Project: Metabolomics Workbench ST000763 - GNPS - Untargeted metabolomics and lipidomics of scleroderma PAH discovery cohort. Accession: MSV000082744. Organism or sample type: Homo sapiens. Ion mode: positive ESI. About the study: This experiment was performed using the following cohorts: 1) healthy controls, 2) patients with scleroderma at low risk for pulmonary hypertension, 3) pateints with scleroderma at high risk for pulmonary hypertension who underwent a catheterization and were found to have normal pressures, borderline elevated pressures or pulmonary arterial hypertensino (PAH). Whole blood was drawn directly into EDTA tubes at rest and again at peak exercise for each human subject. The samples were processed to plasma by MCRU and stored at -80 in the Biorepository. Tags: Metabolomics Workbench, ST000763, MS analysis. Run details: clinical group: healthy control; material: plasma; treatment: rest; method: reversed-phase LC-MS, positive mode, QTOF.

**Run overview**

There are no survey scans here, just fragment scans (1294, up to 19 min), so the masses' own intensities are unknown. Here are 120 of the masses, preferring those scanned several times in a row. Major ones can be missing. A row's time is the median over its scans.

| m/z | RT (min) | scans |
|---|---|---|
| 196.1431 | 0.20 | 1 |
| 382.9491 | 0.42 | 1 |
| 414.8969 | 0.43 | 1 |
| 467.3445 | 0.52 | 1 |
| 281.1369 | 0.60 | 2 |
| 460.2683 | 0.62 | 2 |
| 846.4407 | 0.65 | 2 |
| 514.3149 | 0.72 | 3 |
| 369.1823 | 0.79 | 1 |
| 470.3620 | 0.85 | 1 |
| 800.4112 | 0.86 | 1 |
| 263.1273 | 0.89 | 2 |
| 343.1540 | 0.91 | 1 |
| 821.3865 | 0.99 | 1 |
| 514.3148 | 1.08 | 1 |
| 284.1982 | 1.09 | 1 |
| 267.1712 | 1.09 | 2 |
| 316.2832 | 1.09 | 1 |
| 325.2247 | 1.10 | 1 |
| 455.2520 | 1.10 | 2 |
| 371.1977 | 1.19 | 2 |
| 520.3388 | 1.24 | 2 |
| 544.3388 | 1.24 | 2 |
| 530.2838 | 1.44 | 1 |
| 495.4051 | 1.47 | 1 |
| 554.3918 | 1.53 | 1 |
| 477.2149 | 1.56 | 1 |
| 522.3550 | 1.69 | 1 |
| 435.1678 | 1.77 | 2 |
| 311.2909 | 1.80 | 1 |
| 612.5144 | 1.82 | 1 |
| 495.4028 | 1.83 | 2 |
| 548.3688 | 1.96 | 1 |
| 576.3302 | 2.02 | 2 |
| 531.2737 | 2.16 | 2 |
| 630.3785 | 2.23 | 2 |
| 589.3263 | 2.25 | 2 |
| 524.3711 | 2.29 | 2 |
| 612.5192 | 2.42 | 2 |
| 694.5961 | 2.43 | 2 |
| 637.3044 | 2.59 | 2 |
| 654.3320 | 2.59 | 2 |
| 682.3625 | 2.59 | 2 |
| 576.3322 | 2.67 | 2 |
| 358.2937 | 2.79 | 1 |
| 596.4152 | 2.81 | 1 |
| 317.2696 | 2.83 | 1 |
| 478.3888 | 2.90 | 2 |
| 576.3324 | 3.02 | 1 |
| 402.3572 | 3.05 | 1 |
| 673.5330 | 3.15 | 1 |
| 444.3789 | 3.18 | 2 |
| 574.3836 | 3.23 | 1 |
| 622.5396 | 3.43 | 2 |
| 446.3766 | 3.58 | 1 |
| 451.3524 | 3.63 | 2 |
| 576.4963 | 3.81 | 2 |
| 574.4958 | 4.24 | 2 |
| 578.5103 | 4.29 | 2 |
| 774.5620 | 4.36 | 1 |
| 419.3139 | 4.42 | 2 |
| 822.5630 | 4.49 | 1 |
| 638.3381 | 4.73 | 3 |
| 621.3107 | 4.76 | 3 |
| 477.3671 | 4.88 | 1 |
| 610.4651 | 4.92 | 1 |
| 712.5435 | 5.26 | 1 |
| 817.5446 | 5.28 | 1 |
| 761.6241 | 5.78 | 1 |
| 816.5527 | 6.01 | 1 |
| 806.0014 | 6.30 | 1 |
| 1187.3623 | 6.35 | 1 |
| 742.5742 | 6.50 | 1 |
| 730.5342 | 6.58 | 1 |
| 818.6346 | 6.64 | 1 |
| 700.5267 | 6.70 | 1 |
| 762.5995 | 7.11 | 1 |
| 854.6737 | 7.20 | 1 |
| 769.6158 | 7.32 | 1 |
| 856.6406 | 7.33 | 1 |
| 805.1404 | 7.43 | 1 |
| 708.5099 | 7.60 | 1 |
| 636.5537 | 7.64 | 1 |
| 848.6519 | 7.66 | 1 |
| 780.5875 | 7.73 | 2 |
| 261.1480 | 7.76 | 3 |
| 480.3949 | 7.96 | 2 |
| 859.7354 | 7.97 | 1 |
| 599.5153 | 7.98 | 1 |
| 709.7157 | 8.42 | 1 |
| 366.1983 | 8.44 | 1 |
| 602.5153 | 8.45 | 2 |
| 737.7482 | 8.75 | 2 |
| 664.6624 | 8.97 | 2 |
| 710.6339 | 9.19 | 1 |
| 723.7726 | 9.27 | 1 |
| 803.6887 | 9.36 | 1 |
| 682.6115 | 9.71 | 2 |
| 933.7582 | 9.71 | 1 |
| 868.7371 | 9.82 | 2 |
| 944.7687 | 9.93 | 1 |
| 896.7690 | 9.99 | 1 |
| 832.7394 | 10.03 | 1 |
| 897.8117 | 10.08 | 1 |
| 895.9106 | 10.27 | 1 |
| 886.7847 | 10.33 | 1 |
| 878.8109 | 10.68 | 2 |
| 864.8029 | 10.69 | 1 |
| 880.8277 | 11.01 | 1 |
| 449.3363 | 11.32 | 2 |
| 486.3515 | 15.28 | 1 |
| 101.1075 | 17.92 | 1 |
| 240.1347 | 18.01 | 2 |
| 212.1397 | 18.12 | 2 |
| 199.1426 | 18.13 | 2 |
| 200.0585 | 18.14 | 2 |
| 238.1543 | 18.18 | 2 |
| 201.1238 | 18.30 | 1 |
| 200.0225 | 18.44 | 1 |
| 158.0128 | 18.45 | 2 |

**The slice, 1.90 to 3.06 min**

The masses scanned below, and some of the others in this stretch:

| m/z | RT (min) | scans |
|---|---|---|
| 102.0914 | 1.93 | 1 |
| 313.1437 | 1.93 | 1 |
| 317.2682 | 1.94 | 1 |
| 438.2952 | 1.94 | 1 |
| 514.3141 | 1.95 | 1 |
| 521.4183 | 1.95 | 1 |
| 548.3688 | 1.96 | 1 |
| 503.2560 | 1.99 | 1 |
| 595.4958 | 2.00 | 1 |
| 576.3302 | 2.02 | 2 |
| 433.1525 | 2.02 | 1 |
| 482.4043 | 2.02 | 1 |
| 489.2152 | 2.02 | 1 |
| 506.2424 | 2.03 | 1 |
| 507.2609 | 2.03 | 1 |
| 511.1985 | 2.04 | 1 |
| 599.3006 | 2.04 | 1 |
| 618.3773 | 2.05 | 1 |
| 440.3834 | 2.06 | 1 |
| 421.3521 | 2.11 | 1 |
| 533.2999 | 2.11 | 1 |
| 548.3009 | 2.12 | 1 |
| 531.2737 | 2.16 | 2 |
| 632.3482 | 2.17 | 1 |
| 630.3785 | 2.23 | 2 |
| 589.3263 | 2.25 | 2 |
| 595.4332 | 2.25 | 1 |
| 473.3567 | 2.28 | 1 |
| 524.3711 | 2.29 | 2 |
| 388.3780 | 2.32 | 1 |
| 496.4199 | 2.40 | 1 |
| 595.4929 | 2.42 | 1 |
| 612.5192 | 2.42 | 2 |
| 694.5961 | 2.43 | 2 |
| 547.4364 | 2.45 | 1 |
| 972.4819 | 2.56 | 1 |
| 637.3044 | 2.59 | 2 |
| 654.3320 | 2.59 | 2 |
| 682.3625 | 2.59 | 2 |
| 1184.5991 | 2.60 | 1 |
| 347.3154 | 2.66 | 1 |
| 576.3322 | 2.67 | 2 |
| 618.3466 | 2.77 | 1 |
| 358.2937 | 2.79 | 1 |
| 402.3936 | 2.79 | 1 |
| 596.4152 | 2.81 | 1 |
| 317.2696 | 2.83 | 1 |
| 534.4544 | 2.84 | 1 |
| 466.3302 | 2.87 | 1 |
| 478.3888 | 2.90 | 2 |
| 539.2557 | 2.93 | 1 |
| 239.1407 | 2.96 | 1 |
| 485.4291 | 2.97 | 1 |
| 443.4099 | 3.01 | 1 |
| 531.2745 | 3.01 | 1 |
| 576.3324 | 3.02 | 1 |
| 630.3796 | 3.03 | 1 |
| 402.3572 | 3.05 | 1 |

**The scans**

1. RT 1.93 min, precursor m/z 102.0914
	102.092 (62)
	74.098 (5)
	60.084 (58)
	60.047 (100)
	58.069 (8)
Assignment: Ion formula probably C5H12NO+.

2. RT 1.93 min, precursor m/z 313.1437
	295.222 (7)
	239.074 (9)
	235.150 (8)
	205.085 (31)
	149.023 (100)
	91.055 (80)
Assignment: Likely Benzyl butyl phthalate, CCCCOC(=O)c1ccccc1C(=O)OCc1ccccc1 or a close isomer (C19H20O4, [M+H]+). A better scan would help confirm this. (p = 0.80).
Peaks:
  149.023 = C8H5O3+ loss of C11H16O
  205.085 = C12H13O3+ loss of C7H8O
  235.150 = C18H19+ loss of CH2O4

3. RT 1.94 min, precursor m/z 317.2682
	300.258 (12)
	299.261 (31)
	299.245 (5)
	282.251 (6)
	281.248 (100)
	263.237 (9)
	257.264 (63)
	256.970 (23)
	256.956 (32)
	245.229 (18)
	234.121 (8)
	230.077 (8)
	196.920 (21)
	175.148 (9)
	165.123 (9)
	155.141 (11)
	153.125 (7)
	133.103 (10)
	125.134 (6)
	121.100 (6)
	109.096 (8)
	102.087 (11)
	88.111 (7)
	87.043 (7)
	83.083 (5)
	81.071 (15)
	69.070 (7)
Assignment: Likely formula C18H36O4 ([M+H]+, ion C18H37O4+).

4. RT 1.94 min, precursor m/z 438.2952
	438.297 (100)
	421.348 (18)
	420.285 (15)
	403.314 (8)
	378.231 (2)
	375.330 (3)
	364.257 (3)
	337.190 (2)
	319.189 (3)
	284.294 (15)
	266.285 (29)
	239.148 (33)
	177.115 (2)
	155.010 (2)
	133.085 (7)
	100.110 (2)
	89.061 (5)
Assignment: The ion is C21H45NO6P+. A better scan would help confirm this.

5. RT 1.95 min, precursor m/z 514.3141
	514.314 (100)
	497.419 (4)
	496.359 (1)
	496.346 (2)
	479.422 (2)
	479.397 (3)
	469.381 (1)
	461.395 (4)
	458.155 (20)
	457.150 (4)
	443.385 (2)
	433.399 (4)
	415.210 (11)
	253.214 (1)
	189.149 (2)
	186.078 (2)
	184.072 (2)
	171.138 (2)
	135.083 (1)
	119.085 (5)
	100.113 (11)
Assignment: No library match. No confident formula. By mass alone: 119.085 C9H11+, 100.113 C6H14N+.

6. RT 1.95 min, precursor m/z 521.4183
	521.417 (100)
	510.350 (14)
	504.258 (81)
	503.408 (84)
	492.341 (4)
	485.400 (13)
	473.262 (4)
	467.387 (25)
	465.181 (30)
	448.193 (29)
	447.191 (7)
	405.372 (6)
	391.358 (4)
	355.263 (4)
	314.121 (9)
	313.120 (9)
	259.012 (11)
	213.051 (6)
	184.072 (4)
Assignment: Ion formula probably C32H57O5+.

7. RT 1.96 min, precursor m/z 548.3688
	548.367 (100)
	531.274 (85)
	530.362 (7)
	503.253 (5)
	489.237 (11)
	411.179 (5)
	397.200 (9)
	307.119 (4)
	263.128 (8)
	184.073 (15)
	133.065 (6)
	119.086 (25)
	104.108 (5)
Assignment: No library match. No confident formula. By mass alone: 119.086 C9H11+, 104.108 C5H14NO+.

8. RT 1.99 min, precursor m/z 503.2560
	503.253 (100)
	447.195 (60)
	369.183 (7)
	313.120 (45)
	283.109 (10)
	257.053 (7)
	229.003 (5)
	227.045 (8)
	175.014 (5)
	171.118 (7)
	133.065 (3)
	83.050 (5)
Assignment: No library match. Formula candidates: C27H39N2O5S+ 0.12. Mass differences fit C4H8 to 447.195. By mass alone: 171.118 C13H15+, 83.050 C5H7O+.

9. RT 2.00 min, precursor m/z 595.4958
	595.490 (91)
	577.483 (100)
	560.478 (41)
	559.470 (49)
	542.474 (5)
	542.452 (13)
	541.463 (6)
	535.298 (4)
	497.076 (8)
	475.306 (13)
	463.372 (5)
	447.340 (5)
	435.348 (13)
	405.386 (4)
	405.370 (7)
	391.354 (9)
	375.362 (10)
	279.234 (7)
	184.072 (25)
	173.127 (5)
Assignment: Likely formula C36H66O6 ([M+H]+, ion C36H67O6+). (p = 0.83).
Peaks:
  279.234 = C18H31O2+
  375.362 = C26H47O+
  435.348 = C27H47O4+ loss of C9H20O2
  541.463 = C36H61O3+ loss of 3 H2O
  559.470 = C36H63O4+ loss of 2 H2O
  560.478 = C36H64O4+•
  577.483 = C36H65O5+ loss of H2O
  595.490 = precursor

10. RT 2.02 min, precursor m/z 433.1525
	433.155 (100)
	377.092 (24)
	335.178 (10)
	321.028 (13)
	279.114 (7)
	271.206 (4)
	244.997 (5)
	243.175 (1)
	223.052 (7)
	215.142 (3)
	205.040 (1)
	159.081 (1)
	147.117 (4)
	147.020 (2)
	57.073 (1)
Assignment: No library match. No confident formula. Mass differences fit C4H8 to 377.092, H3PO4 to 335.178. By mass alone: 147.117 C11H15+.

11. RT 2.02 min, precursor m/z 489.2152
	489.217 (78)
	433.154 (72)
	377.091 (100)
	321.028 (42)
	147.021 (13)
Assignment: Ion formula probably C23H39O7P2+. This ion alone may not settle the call. (p = 0.79).
Peaks:
  147.021 = C5H8O3P+
  321.028 = C11H15O7P2+ loss of C12H24
  377.091 = C15H23O7P2+ loss of C8H16
  433.154 = C19H31O7P2+ loss of C4H8
  489.217 = precursor

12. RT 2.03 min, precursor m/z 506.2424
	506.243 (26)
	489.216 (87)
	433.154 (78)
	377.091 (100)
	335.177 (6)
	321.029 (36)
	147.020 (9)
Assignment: Likely formula C23H38O7P2 ([M+NH4]+, ion C23H42NO7P2+). (p = 0.81).
Peaks:
  147.020 = C5H8O3P+
  321.029 = C11H15O7P2+ loss of C12H27N
  377.091 = C15H23O7P2+ loss of C8H19N
  433.154 = C19H31O7P2+ loss of C4H11N
  489.216 = C23H39O7P2+ loss of NH3
  506.243 = precursor
Chance of each structure for C23H38O7P2 [M+NH4]+:
  CC(C)(C)c1cc(C(C)(C)C)c(OP2OCC3(CO2)COP(=O)(O)OC3)c(C(C)(C)C)c1 (in silico), p=0.18
  none of these, p=0.82

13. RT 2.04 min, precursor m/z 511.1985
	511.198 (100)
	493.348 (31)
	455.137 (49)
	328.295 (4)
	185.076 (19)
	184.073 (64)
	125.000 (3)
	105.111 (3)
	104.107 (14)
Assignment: Comes out with scan 12, and the two masses fit one molecule, C23H38O7P2, as [M+NH4]+ there and [M+Na]+ here. Without that clue: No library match. No confident formula. Mass differences fit C4H8 to 455.137. By mass alone: 104.107 C5H14NO+. Often a marker: 104.107 (choline); isomers are possible.

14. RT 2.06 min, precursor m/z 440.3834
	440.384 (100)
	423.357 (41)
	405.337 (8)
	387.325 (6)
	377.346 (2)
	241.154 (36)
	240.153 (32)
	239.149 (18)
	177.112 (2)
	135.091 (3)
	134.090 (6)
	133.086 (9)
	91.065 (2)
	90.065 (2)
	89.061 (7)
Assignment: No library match. No confident formula. Mass differences fit NH3 to 423.357. By mass alone: 135.091 C8H11N2+.

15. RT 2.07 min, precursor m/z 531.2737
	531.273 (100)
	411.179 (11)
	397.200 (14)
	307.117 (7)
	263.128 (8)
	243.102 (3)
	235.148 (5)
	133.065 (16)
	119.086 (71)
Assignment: Ion formula probably C33H39O6+. This ion alone may not settle the call. (p = 0.85).
Peaks:
  119.086 = C9H11+
  133.065 = C9H9O+
  235.148 = C18H19+
  243.102 = C15H15O3+
  263.128 = C15H19O4+
  307.117 = C16H19O6+
  397.200 = C24H29O5+ loss of C9H10O
  411.179 = C24H27O6+ loss of C9H12
  531.273 = precursor

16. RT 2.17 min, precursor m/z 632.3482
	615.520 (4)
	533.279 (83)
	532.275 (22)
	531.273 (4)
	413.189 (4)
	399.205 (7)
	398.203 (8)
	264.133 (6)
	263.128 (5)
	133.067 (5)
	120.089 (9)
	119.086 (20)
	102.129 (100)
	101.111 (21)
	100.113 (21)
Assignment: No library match. No confident formula. By mass alone: 119.086 C9H11+, 102.129 C6H16N+, 100.113 C6H14N+.

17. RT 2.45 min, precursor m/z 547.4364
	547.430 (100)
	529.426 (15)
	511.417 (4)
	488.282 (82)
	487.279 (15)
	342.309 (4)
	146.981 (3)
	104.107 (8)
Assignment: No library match. No confident formula. Mass differences fit H2O to 529.426. By mass alone: 104.107 C5H14NO+.

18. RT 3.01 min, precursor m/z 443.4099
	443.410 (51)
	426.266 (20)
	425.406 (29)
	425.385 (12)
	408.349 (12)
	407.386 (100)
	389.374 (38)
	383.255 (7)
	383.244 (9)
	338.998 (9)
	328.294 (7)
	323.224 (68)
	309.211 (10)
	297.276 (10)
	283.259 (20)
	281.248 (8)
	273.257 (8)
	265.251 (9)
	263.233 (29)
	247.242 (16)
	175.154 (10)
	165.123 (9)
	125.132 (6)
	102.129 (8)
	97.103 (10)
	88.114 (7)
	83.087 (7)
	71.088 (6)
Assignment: The ion is C27H55O4+. A better scan would help confirm this.

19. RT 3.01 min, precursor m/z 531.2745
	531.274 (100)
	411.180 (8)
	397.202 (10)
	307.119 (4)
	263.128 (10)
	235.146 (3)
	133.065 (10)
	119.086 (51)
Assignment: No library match. Formula candidates: C28H44NaO6S+ 0.15. By mass alone: 119.086 C9H11+.

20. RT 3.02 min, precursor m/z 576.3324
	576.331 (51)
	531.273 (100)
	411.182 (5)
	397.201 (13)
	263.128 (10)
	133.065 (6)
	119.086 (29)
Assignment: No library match. Formula candidates: C35H46NO6+ 0.20. By mass alone: 119.086 C9H11+.

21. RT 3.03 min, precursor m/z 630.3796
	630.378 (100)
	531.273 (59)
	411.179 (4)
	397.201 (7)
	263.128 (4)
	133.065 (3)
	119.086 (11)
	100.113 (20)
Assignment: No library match. Formula candidates: C39H52NO6+ 0.12. By mass alone: 119.086 C9H11+, 100.113 C6H14N+.

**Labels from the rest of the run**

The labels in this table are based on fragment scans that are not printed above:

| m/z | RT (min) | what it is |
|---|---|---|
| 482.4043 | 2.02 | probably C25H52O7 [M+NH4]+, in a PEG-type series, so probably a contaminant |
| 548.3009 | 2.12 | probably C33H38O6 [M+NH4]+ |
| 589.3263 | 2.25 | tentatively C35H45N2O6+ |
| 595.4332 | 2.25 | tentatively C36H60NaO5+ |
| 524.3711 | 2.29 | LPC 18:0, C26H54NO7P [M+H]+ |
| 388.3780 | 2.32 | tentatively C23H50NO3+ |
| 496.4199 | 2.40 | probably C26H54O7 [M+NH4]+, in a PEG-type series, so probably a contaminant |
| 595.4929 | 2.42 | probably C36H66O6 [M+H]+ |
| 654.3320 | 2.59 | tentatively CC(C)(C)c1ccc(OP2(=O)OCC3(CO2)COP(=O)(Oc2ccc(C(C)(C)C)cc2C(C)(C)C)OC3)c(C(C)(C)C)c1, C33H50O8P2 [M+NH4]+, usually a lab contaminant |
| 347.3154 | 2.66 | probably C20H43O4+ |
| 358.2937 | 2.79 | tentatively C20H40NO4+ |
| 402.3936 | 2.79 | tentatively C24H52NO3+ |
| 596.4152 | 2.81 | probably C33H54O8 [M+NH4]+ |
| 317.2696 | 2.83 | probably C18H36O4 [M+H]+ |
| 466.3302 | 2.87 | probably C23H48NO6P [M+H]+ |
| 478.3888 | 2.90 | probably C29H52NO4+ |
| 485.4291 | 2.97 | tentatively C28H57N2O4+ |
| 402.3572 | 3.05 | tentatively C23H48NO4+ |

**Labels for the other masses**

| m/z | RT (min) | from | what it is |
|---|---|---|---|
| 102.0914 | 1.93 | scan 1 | tentatively C5H12NO+ |
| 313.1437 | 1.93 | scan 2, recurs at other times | likely Benzyl butyl phthalate or an isomer, C19H20O4 [M+H]+, usually a lab contaminant (perhaps background, or a peak's tail) |
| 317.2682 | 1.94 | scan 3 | probably C18H36O4 [M+H]+ |
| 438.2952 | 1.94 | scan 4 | probably C21H45NO6P+ |
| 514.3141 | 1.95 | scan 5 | unknown |
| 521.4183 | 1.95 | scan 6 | tentatively C32H57O5+ |
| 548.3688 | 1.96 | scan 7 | unknown |
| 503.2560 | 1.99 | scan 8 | unknown |
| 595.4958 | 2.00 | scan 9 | probably C36H66O6 [M+H]+ |
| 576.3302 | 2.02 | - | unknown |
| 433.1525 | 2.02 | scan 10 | unknown |
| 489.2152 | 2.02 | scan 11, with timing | probably [M+H]+ of the molecule that gives 506.2424 (C23H38O7P2) |
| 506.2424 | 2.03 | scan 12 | probably C23H38O7P2 [M+NH4]+ |
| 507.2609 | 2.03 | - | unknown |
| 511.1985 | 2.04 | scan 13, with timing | probably [M+Na]+ of the molecule that gives 506.2424 (C23H38O7P2) |
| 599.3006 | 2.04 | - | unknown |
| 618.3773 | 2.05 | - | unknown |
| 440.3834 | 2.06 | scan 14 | unknown |
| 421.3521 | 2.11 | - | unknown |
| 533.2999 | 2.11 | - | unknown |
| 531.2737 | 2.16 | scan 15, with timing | probably [M+H]+ of the molecule that gives 548.3009 (C33H38O6) |
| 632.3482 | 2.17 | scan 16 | unknown |
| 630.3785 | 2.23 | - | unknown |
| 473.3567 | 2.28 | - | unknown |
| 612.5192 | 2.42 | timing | probably [M+NH4]+ of the molecule that gives 595.4929 (C36H66O6) |
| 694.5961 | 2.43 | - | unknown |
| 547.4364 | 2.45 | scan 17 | unknown |
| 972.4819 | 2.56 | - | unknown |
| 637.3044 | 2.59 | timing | probably [M+H]+ of the molecule that gives 654.3320 (C33H50O8P2), usually a lab contaminant |
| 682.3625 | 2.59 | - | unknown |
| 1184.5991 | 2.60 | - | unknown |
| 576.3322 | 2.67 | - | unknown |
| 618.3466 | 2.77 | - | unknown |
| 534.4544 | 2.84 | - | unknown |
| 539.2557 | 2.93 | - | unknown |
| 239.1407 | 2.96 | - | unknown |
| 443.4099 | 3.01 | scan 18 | probably C27H55O4+ |
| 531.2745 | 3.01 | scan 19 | unknown |
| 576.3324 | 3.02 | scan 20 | unknown |
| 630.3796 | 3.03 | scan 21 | unknown |

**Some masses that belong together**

- At 2.03 min, 3 masses probably come from one molecule, C23H38O7P2: 506.2424 [M+NH4]+, 489.2152 [M+H]+ and 511.1985 [M+Na]+.
- At 2.12 min, 2 masses probably come from one molecule, C33H38O6: 548.3009 [M+NH4]+ and 531.2737 [M+H]+.
- At 2.42 min, 2 masses probably come from one molecule, C36H66O6: 595.4929 [M+H]+ and 612.5192 [M+NH4]+.
- At 2.59 min, 2 masses probably come from one molecule, tentatively CC(C)(C)c1ccc(OP2(=O)OCC3(CO2)COP(=O)(Oc2ccc(C(C)(C)C)cc2C(C)(C)C)OC3)c(C(C)(C)C)c1 (C33H50O8P2), usually a lab contaminant: 654.3320 [M+NH4]+ and 637.3044 [M+H]+.